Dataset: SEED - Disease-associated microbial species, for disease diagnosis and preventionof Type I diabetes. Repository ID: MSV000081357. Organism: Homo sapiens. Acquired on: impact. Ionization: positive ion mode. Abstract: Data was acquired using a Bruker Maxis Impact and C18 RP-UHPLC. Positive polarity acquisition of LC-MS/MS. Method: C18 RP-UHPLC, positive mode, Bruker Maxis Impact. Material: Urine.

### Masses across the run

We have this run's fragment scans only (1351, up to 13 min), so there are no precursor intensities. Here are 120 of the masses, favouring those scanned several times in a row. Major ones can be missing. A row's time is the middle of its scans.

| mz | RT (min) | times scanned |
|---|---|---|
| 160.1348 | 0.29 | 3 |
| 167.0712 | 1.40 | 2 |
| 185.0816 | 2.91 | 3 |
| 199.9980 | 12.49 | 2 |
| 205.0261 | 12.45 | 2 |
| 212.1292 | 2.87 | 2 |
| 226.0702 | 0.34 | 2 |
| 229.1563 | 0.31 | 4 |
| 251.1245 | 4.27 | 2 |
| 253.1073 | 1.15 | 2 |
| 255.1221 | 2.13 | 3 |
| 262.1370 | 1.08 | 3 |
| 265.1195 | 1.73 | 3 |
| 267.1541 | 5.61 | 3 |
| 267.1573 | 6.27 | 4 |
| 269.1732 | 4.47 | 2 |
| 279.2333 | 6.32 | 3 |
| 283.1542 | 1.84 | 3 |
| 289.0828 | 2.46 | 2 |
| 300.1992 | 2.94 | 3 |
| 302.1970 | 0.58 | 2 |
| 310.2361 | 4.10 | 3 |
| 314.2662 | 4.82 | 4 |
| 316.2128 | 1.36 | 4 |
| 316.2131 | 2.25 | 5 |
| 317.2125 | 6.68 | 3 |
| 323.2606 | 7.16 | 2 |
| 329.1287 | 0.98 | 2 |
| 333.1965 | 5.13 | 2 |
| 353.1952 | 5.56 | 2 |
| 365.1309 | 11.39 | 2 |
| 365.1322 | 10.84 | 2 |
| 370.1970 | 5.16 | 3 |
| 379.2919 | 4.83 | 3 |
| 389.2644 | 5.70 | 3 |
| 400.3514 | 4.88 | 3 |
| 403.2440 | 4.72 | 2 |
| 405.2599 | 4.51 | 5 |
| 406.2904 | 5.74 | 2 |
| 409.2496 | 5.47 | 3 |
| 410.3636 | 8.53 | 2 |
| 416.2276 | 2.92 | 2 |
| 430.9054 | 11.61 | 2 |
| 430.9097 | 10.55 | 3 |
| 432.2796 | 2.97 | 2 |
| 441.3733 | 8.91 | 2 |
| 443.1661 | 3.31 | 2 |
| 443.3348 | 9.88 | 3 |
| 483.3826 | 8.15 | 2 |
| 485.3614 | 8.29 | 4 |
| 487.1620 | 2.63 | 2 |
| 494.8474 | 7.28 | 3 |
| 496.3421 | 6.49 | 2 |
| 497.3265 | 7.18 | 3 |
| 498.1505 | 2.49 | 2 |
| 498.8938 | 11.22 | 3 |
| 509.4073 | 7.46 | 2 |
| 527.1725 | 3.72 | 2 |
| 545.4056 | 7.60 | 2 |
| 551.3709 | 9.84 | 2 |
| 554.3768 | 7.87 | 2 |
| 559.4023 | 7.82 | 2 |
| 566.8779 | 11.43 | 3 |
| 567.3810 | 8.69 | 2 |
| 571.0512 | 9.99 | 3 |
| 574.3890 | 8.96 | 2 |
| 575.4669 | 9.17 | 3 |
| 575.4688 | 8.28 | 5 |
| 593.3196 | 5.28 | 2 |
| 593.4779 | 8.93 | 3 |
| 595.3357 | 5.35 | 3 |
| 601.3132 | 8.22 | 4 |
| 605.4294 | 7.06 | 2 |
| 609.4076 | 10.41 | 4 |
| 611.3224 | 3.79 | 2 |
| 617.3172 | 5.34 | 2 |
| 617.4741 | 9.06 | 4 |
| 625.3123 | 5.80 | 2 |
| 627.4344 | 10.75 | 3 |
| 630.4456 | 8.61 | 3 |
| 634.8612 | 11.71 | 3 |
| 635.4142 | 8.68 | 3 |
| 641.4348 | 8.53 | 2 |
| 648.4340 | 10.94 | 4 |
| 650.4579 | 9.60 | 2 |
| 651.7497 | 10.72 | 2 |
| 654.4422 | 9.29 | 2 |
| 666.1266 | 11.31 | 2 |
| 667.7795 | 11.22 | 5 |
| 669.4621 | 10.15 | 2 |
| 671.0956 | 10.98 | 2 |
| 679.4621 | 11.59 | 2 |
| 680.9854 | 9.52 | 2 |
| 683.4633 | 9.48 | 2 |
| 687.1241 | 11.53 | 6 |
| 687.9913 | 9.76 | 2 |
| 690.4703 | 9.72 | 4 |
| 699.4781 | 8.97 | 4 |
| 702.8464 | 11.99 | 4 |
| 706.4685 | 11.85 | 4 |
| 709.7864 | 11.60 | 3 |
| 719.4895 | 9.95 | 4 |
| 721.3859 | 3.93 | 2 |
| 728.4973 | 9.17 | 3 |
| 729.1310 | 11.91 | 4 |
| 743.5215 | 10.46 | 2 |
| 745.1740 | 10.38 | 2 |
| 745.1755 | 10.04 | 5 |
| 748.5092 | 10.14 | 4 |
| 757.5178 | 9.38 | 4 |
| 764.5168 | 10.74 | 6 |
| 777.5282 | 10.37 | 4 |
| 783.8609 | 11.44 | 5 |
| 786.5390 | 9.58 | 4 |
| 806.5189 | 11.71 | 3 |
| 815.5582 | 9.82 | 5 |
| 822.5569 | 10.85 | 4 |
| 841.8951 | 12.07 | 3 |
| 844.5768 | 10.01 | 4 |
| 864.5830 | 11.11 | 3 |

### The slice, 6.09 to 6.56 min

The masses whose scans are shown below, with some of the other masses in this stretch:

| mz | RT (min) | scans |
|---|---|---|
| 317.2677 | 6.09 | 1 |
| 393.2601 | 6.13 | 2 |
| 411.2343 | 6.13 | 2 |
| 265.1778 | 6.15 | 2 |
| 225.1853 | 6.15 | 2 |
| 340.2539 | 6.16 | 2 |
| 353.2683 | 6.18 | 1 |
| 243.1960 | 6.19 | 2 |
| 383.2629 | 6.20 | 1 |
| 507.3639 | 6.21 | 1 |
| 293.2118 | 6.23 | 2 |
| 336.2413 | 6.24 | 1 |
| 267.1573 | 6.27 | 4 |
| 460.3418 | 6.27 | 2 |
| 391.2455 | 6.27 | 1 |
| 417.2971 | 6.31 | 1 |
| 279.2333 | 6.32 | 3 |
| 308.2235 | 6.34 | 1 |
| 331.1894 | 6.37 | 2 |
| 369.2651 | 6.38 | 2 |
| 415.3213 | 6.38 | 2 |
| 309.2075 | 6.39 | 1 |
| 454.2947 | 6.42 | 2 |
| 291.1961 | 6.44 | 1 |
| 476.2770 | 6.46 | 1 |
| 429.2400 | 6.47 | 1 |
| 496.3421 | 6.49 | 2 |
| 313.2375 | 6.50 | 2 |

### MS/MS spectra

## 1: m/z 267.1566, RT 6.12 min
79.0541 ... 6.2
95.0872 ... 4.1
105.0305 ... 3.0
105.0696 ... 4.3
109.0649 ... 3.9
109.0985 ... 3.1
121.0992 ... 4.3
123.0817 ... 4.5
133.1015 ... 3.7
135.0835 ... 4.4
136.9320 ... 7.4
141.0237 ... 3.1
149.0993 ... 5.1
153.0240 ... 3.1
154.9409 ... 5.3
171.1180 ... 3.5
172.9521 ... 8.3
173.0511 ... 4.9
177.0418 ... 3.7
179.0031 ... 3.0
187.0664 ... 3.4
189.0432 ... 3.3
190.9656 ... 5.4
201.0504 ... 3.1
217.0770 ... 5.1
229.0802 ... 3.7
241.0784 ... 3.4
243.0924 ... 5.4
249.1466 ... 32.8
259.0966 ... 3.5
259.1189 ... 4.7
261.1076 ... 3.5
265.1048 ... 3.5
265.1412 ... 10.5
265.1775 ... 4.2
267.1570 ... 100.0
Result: Best ion formula, uncertain: C15H23O4+. This scan alone may not settle the call.

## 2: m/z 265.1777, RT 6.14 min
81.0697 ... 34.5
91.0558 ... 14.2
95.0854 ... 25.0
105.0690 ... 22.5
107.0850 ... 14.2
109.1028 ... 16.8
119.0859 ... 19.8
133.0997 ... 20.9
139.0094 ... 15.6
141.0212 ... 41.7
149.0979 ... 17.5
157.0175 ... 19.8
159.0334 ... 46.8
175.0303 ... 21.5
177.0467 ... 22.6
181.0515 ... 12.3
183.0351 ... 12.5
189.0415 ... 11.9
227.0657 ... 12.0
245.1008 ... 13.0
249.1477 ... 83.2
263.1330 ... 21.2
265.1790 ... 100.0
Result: The ion is C14H26NaO3+. This ion alone may not settle the call.

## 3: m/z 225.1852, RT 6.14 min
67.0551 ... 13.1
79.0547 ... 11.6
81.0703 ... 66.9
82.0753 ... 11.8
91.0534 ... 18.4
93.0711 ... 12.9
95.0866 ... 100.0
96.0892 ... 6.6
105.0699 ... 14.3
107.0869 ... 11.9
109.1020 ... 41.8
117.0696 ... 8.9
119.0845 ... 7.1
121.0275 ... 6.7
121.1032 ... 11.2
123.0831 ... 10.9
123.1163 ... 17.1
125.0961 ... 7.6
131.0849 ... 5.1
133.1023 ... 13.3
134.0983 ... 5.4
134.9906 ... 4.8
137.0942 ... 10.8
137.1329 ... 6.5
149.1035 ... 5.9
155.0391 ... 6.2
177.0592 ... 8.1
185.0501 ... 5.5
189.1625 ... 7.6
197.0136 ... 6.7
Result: Best ion formula, uncertain: C14H25O2+.
Annotated peaks: 189.1625 = C14H21+ (loss of 2 H2O) | 137.1329 = C10H17+ (loss of C4H8O2) | 125.0961 = C8H13O+ | 123.1163 = C9H15+ | 119.0845 = C9H11+ | 117.0696 = C9H9+ | 109.1020 = C8H13+ | 107.0869 = C8H11+ | 105.0699 = C8H9+ | 95.0866 = C7H11+ | 93.0711 = C7H9+ | 91.0534 = C7H7+ | 81.0703 = C6H9+ | 79.0547 = C6H7+ | 67.0551 = C5H7+

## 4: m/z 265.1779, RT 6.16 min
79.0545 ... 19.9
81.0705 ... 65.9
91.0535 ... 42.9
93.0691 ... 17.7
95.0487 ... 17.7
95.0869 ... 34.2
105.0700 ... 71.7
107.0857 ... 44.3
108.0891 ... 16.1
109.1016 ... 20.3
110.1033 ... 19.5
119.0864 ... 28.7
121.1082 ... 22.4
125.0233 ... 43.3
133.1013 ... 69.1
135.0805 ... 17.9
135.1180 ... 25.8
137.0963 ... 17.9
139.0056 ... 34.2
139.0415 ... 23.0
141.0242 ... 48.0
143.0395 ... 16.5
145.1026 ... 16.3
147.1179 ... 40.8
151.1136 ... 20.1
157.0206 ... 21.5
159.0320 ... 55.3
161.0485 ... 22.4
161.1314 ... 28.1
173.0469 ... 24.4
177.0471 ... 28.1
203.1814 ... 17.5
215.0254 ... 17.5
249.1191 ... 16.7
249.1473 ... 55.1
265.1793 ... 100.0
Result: Ion C14H26NaO3+, likely [M+Na]+ of C14H26O3; structure open. This ion alone may not settle the call.
Annotated peaks: 265.1793 = precursor | 249.1473 = C13H22NaO3+ (loss of CH4) | 151.1136 = C10H15O+ | 147.1179 = C11H15+ | 145.1026 = C11H13+ | 137.0963 = C9H13O+ | 135.1180 = C10H15+ | 135.0805 = C9H11O+ | 133.1013 = C10H13+ | 119.0864 = C9H11+ | 109.1016 = C8H13+ | 107.0857 = C8H11+ | 105.0700 = C8H9+ | 95.0869 = C7H11+ | 95.0487 = C6H7O+ | 81.0705 = C6H9+ | 79.0545 = C6H7+

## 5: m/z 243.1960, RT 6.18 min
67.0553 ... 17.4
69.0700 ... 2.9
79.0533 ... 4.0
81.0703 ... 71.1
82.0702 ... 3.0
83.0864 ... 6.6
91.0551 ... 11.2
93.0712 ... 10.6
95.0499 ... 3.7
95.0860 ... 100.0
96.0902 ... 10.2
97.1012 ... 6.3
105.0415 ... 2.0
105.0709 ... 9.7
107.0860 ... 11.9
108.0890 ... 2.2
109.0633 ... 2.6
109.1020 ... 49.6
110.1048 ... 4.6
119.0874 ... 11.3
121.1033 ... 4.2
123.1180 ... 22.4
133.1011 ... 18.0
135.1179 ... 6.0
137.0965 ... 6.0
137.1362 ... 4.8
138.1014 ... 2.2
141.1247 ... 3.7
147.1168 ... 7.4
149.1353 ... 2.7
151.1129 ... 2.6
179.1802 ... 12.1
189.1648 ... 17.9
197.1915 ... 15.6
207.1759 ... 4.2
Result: Elutes with scan 4, and together they fit one molecule, C14H26O3, as [M+Na]+ there and [M+H]+ here. So this ion is probably C14H27O3+.
Annotated peaks: 207.1759 = C14H23O+ (loss of 2 H2O) | 197.1915 = C13H25O+ (loss of CH2O2) | 189.1648 = C14H21+ (loss of 3 H2O) | 179.1802 = C13H23+ (loss of CH2O2 + H2O) | 147.1168 = C11H15+ | 133.1011 = C10H13+ | 123.1180 = C9H15+ | 119.0874 = C9H11+ | 109.1020 = C8H13+ | 107.0860 = C8H11+ | 105.0709 = C8H9+ | 97.1012 = C7H13+ | 95.0860 = C7H11+ | 93.0712 = C7H9+ | 91.0551 = C7H7+ | 83.0864 = C6H11+ | 81.0703 = C6H9+ | 79.0533 = C6H7+ | 67.0553 = C5H7+

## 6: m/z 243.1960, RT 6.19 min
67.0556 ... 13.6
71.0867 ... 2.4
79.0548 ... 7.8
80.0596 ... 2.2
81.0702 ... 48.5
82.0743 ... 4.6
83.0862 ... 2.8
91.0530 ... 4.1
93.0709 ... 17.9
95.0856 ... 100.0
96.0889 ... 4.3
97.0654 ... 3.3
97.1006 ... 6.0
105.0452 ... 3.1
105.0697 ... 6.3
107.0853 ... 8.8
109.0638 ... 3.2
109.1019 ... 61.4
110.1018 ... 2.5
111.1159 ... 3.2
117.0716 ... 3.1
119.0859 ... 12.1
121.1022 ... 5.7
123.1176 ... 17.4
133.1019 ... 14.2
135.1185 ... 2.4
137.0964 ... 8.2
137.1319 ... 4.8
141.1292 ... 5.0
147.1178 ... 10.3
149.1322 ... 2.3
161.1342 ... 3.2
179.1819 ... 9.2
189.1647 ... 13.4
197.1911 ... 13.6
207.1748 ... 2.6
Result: Comes out with scan 4, and the two masses fit one molecule, C14H26O3, as [M+Na]+ there and [M+H]+ here. The ion is then C14H27O3+.
Annotated peaks: 197.1911 = C13H25O+ (loss of CH2O2) | 189.1647 = C14H21+ (loss of 3 H2O) | 147.1178 = C11H15+ | 141.1292 = C9H17O+ | 137.1319 = C10H17+ | 133.1019 = C10H13+ | 123.1176 = C9H15+ | 121.1022 = C9H13+ | 119.0859 = C9H11+ | 109.1019 = C8H13+ | 107.0853 = C8H11+ | 105.0697 = C8H9+ | 97.1006 = C7H13+ | 95.0856 = C7H11+ | 93.0709 = C7H9+ | 91.0530 = C7H7+ | 81.0702 = C6H9+ | 79.0548 = C6H7+ | 67.0556 = C5H7+

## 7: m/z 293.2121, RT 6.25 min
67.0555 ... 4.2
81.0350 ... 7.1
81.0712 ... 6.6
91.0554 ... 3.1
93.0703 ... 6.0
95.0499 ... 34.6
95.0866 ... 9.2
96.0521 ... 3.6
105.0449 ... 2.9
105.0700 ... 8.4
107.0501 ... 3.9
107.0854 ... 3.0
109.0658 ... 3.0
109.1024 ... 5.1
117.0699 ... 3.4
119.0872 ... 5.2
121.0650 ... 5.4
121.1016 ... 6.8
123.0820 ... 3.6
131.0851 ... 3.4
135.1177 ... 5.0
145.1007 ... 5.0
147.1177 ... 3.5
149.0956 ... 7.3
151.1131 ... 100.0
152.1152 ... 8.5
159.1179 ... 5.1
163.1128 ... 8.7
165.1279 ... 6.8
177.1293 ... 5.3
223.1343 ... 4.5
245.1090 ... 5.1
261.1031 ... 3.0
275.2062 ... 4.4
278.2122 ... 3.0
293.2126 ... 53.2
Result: The ion is C18H29O3+.
Annotated peaks: 293.2126 = precursor | 223.1343 = C13H19O3+ (loss of C5H10) | 177.1293 = C12H17O+ | 165.1279 = C11H17O+ | 163.1128 = C11H15O+ | 159.1179 = C12H15+ | 151.1131 = C10H15O+ | 149.0956 = C10H13O+ | 145.1007 = C11H13+ | 135.1177 = C10H15+ | 121.1016 = C9H13+ | 121.0650 = C8H9O+ | 119.0872 = C9H11+ | 109.1024 = C8H13+ | 105.0700 = C8H9+ | 95.0866 = C7H11+ | 95.0499 = C6H7O+ | 93.0703 = C7H9+ | 81.0712 = C6H9+ | 81.0350 = C5H5O+ | 67.0555 = C5H7+

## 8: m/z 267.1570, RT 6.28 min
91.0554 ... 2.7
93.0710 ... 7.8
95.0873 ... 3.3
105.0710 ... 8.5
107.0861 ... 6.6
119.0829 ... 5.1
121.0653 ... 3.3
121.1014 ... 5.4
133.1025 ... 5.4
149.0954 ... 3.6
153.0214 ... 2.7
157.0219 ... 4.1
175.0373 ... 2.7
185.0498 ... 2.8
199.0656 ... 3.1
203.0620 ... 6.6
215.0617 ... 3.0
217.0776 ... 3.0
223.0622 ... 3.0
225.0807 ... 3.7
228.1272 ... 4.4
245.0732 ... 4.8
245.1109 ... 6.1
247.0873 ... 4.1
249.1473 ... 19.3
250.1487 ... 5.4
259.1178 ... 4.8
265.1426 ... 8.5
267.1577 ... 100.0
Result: Best ion formula, uncertain: C15H23O4+. This scan alone may not settle the call.

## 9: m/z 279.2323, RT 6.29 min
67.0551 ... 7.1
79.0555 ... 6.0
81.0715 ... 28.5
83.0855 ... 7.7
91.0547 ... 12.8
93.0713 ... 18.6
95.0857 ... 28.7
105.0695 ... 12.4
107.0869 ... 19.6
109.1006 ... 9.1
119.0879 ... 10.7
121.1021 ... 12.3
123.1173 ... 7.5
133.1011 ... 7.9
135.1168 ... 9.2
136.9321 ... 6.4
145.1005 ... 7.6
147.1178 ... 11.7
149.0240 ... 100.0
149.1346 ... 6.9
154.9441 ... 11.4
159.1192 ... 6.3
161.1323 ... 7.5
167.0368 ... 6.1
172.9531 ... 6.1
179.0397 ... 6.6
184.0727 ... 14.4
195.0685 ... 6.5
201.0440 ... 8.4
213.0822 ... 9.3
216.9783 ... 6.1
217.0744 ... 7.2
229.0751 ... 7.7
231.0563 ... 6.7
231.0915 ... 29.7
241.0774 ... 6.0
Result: The ion is C18H31O2+. Much of the strong signal is not assigned to this ion.

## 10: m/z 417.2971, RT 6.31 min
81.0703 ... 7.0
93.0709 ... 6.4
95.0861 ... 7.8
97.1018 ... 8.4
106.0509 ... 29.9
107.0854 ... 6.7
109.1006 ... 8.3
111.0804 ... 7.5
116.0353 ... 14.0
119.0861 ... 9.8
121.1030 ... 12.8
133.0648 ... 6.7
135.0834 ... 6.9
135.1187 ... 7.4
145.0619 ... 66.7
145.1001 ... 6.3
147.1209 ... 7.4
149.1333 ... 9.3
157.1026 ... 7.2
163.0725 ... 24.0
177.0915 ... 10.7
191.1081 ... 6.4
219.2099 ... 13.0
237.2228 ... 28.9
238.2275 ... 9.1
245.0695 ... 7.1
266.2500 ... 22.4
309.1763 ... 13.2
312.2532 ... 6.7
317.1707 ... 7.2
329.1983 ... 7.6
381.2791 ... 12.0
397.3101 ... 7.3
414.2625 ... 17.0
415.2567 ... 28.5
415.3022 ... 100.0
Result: Best ion formula, uncertain: C21H41N2O6+. This scan alone may not settle the call.
Candidates for C21H40N2O6 [M+H]+, with the chance of each: CCCCCCCCCCCCCC(O)CC(=O)NCC(=O)NC(CO)C(=O)O (in silico) 11% | CC(C)CCCCCCCCCCC(O)CC(=O)NCC(=O)NC(CO)C(=O)O (in silico) 3% | not listed 86%
Annotated peaks: 381.2791 = C21H37N2O4+ (loss of 2 H2O) | 329.1983 = C17H29O6+ (loss of C4H12N2) | 317.1707 = C14H25N2O6+ | 312.2532 = C18H34NO3+ | 266.2500 = C17H32NO+ | 237.2228 = C16H29O+ | 219.2099 = C16H27+ | 191.1081 = C12H15O2+ | 177.0915 = C11H13O2+ | 163.0725 = C5H11N2O4+ | 157.1026 = C12H13+ | 149.1333 = C11H17+ | 145.1001 = C11H13+ | 145.0619 = C5H9N2O3+ | 135.1187 = C10H15+ | 133.0648 = C9H9O+ | 121.1030 = C9H13+ | 119.0861 = C9H11+ | 116.0353 = C4H6NO3+ | 111.0804 = C7H11O+ | 109.1006 = C8H13+ | 107.0854 = C8H11+ | 106.0509 = C3H8NO3+ | 97.1018 = C7H13+ | 95.0861 = C7H11+ | 93.0709 = C7H9+ | 81.0703 = C6H9+

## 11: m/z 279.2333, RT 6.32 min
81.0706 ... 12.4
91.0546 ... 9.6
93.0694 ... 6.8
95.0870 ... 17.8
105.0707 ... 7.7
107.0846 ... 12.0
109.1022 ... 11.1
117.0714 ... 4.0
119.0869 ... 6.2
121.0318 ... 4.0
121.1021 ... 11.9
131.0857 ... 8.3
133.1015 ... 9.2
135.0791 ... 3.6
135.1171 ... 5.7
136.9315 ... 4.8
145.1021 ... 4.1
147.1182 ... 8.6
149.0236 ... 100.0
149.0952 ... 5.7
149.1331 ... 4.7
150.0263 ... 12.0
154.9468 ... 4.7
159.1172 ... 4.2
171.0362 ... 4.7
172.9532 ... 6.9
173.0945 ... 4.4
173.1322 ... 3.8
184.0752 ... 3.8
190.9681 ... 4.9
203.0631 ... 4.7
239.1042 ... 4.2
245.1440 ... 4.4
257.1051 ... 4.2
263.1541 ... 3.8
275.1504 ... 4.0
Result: Best ion formula, uncertain: C18H31O2+. Much of the strong signal is not assigned to this ion.

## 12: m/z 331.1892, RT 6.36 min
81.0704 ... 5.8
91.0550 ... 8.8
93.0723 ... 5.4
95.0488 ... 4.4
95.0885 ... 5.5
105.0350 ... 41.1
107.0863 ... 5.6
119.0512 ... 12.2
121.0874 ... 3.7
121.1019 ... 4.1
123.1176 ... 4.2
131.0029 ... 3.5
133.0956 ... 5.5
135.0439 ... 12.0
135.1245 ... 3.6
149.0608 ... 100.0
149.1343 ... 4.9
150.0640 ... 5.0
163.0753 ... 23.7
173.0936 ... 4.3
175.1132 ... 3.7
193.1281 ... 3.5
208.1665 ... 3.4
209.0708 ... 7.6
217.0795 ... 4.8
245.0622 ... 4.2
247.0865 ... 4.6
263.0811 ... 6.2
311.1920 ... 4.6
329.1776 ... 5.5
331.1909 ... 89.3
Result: [M+Na]+ of C18H28O4; best candidate, uncertain: 2-(2-heptoxyethoxy)ethyl benzoate, CCCCCCCOCCOCCOC(=O)c1ccccc1.
Candidates for C18H28O4 [M+Na]+, with the chance of each: 2-(2-heptoxyethoxy)ethyl benzoate, CCCCCCCOCCOCCOC(=O)c1ccccc1 53% | not listed 47%
Annotated peaks: 331.1909 = precursor | 173.0936 = C10H14NaO+ | 163.0753 = C10H11O2+ | 149.1343 = C11H17+ | 149.0608 = C9H9O2+ | 135.0439 = C8H7O2+ | 123.1176 = C9H15+ | 121.1019 = C9H13+ | 107.0863 = C8H11+ | 105.0350 = C7H5O+ | 95.0488 = C6H7O+ | 91.0550 = C7H7+ | 81.0704 = C6H9+

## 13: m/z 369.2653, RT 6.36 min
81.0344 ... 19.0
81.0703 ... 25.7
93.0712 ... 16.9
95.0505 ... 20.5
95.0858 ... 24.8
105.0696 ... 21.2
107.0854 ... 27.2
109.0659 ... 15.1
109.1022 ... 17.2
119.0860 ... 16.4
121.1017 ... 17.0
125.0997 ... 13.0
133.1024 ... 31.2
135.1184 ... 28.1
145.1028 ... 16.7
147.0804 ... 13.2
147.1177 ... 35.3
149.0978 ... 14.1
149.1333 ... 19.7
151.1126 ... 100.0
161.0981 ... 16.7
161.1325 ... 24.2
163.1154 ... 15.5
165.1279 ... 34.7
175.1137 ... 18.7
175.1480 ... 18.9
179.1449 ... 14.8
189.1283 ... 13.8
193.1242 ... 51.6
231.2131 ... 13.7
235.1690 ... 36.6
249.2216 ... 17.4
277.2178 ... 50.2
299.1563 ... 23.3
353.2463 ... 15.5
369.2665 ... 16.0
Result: A weak lead: MG 18:3;O, C21H36O5, [M+H]+.
Annotated peaks: 369.2665 = precursor | 277.2178 = C18H29O2+ (loss of C3H8O3) | 249.2216 = C17H29O+ | 235.1690 = C15H23O2+ | 231.2131 = C17H27+ | 193.1242 = C12H17O2+ | 189.1283 = C13H17O+ | 179.1449 = C12H19O+ | 175.1480 = C13H19+ | 175.1137 = C12H15O+ | 165.1279 = C11H17O+ | 161.1325 = C12H17+ | 151.1126 = C10H15O+ | 149.1333 = C11H17+ | 149.0978 = C10H13O+ | 147.1177 = C11H15+ | 147.0804 = C10H11O+ | 145.1028 = C11H13+ | 135.1184 = C10H15+ | 133.1024 = C10H13+ | 121.1017 = C9H13+ | 119.0860 = C9H11+ | 109.1022 = C8H13+ | 109.0659 = C7H9O+ | 107.0854 = C8H11+ | 105.0696 = C8H9+ | 95.0858 = C7H11+ | 95.0505 = C6H7O+ | 93.0712 = C7H9+ | 81.0703 = C6H9+ | 81.0344 = C5H5O+

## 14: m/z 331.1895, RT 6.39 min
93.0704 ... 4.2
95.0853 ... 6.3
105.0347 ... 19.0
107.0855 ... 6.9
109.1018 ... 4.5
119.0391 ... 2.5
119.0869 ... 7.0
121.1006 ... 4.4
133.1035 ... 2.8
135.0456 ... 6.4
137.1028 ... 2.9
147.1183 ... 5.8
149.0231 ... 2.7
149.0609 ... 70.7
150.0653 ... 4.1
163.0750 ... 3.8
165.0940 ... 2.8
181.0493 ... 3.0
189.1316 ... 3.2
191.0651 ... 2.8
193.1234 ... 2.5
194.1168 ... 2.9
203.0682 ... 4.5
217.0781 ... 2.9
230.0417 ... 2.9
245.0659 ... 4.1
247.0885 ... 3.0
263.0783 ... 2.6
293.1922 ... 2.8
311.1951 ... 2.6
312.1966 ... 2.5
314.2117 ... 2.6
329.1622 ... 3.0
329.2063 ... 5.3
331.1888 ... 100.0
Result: Best ion formula, uncertain: C20H27O4+.
Annotated peaks: 331.1888 = precursor | 203.0682 = C12H11O3+ | 181.0493 = C9H9O4+ | 163.0750 = C10H11O2+ | 149.0609 = C9H9O2+ | 147.1183 = C11H15+ | 135.0456 = C8H7O2+ | 121.1006 = C9H13+ | 119.0869 = C9H11+ | 109.1018 = C8H13+ | 107.0855 = C8H11+ | 105.0347 = C7H5O+ | 95.0853 = C7H11+ | 93.0704 = C7H9+

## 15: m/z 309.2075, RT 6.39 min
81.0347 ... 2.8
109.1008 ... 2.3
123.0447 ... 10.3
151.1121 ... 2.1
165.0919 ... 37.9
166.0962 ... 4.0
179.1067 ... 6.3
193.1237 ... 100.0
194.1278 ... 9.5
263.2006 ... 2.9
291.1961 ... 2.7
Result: Comes out with scan 12, and together they fit one molecule, C18H28O4, as [M+Na]+ there and [M+H]+ here. The ion is then C18H29O4+.
Annotated peaks: 193.1237 = C12H17O2+ | 179.1067 = C11H15O2+ | 165.0919 = C10H13O2+ | 123.0447 = C7H7O2+

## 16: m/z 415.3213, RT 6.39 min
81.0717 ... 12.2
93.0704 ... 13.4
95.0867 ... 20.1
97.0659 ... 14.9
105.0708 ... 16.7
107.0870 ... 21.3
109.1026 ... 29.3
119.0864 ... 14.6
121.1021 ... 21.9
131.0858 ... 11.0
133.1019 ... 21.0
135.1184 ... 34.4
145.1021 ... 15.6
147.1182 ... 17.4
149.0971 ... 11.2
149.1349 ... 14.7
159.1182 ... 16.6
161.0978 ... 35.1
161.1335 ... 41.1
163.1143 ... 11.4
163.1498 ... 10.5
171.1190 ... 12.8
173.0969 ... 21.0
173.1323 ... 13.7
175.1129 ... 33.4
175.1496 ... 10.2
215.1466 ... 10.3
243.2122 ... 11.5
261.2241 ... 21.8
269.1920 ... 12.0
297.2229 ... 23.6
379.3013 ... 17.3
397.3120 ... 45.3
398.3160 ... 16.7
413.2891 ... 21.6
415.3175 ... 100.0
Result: The ion is C27H43O3+. Class: Steroids and steroid derivatives.
Annotated peaks: 415.3175 = precursor | 397.3120 = C27H41O2+ (loss of H2O) | 379.3013 = C27H39O+ (loss of 2 H2O) | 297.2229 = C21H29O+ | 269.1920 = C19H25O+ | 261.2241 = C18H29O+ | 243.2122 = C18H27+ | 175.1496 = C13H19+ | 175.1129 = C12H15O+ | 173.1323 = C13H17+ | 173.0969 = C12H13O+ | 163.1498 = C12H19+ | 161.1335 = C12H17+ | 161.0978 = C11H13O+ | 159.1182 = C12H15+ | 149.0971 = C10H13O+ | 147.1182 = C11H15+ | 145.1021 = C11H13+ | 135.1184 = C10H15+ | 133.1019 = C10H13+ | 131.0858 = C10H11+ | 121.1021 = C9H13+ | 119.0864 = C9H11+ | 109.1026 = C8H13+ | 107.0870 = C8H11+ | 105.0708 = C8H9+ | 97.0659 = C6H9O+ | 95.0867 = C7H11+ | 93.0704 = C7H9+ | 81.0717 = C6H9+

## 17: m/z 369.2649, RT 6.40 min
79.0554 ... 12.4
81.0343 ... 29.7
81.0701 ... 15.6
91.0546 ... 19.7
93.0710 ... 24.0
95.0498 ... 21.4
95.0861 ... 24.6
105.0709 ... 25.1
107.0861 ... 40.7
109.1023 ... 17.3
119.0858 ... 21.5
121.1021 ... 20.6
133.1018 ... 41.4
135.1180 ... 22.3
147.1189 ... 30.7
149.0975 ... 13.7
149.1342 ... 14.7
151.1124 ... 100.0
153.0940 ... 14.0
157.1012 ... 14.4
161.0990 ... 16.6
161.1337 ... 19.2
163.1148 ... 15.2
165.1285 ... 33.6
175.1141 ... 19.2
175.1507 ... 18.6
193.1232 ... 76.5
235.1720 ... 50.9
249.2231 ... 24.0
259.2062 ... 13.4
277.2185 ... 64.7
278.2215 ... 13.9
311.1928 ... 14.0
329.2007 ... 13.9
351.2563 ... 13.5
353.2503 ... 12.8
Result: Likely the lipid MG 18:3;O (C21H36O5, [M+H]+).
Annotated peaks: 351.2563 = C21H35O4+ (loss of H2O) | 277.2185 = C18H29O2+ (loss of C3H8O3) | 259.2062 = C18H27O+ | 249.2231 = C17H29O+ | 235.1720 = C15H23O2+ | 193.1232 = C12H17O2+ | 165.1285 = C11H17O+ | 161.1337 = C12H17+ | 157.1012 = C12H13+ | 151.1124 = C10H15O+ | 149.1342 = C11H17+ | 149.0975 = C10H13O+ | 135.1180 = C10H15+ | 133.1018 = C10H13+ | 121.1021 = C9H13+ | 119.0858 = C9H11+ | 109.1023 = C8H13+ | 107.0861 = C8H11+ | 105.0709 = C8H9+ | 95.0861 = C7H11+ | 95.0498 = C6H7O+ | 93.0710 = C7H9+ | 91.0546 = C7H7+ | 81.0701 = C6H9+ | 81.0343 = C5H5O+ | 79.0554 = C6H7+

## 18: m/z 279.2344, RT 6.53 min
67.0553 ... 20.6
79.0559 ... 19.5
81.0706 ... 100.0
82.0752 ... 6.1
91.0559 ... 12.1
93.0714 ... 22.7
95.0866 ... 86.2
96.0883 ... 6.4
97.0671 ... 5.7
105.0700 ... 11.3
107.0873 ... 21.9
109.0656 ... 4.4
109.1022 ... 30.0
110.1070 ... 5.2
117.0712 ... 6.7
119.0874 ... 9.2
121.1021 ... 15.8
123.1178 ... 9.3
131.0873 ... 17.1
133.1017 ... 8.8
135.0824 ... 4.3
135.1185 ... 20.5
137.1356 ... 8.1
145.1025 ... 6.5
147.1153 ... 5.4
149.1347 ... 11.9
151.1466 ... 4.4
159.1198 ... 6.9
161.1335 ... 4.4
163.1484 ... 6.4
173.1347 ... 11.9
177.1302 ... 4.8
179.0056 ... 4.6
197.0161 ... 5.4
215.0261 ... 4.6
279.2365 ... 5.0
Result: Likely the lipid FA 18:3 (C18H30O2, [M+H]+).
Annotated peaks: 163.1484 = C12H19+ | 161.1335 = C12H17+ | 151.1466 = C11H19+ | 147.1153 = C11H15+ | 145.1025 = C11H13+ | 135.1185 = C10H15+ | 135.0824 = C9H11O+ | 133.1017 = C10H13+ | 131.0873 = C10H11+ | 123.1178 = C9H15+ | 121.1021 = C9H13+ | 119.0874 = C9H11+ | 117.0712 = C9H9+ | 109.1022 = C8H13+ | 109.0656 = C7H9O+ | 107.0873 = C8H11+ | 105.0700 = C8H9+ | 95.0866 = C7H11+ | 93.0714 = C7H9+ | 91.0559 = C7H7+ | 81.0706 = C6H9+ | 79.0559 = C6H7+ | 67.0553 = C5H7+

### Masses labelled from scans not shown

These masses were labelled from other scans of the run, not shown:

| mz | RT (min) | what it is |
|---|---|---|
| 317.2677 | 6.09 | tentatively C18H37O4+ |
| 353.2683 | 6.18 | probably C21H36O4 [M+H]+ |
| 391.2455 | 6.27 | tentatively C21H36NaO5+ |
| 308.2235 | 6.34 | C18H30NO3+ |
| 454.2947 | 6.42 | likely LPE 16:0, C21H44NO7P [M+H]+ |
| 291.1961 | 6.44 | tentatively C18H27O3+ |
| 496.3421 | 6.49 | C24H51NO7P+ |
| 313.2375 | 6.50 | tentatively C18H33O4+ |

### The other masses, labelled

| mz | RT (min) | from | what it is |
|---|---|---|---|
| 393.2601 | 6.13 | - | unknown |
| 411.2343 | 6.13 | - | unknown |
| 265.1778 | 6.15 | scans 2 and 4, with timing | probably [M+Na]+ of the molecule that gives 243.1960 (C14H26O3) |
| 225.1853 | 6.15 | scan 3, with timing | probably [M+H-H2O]+ of the molecule that gives 243.1960 (C14H26O3) |
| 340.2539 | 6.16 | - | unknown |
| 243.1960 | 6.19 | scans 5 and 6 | probably C14H26O3 [M+H]+ |
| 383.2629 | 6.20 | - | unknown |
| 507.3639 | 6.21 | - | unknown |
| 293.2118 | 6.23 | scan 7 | C18H29O3+ |
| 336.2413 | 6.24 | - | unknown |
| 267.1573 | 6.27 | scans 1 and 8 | tentatively C15H23O4+ |
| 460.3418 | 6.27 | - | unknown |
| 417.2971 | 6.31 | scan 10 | tentatively C21H41N2O6+ |
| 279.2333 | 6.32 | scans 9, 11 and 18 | likely FA 18:3, C18H30O2 [M+H]+ |
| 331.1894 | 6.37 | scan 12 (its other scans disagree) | tentatively 2-(2-heptoxyethoxy)ethyl benzoate, C18H28O4 [M+Na]+, usually a lab contaminant |
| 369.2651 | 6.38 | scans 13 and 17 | likely MG 18:3;O, C21H36O5 [M+H]+ |
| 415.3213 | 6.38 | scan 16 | C27H43O3+ |
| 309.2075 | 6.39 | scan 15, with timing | probably [M+H]+ of the molecule that gives 331.1894 (tentatively 2-(2-heptoxyethoxy)ethyl benzoate), usually a lab contaminant |
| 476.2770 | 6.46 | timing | probably [M+Na]+ of the molecule that gives 454.2947 (likely LPE 16:0) |
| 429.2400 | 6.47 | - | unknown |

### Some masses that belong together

- At 6.19 min, 3 masses probably come from one molecule, C14H26O3: 243.1960 [M+H]+, 265.1778 [M+Na]+ and 225.1853 [M+H-H2O]+.
- At 6.37 min, 2 masses probably come from one molecule, tentatively 2-(2-heptoxyethoxy)ethyl benzoate (C18H28O4), usually a lab contaminant: 331.1894 [M+Na]+ and 309.2075 [M+H]+.
- At 6.42 min, 2 masses probably come from one molecule, likely LPE 16:0 (C21H44NO7P): 454.2947 [M+H]+ and 476.2770 [M+Na]+.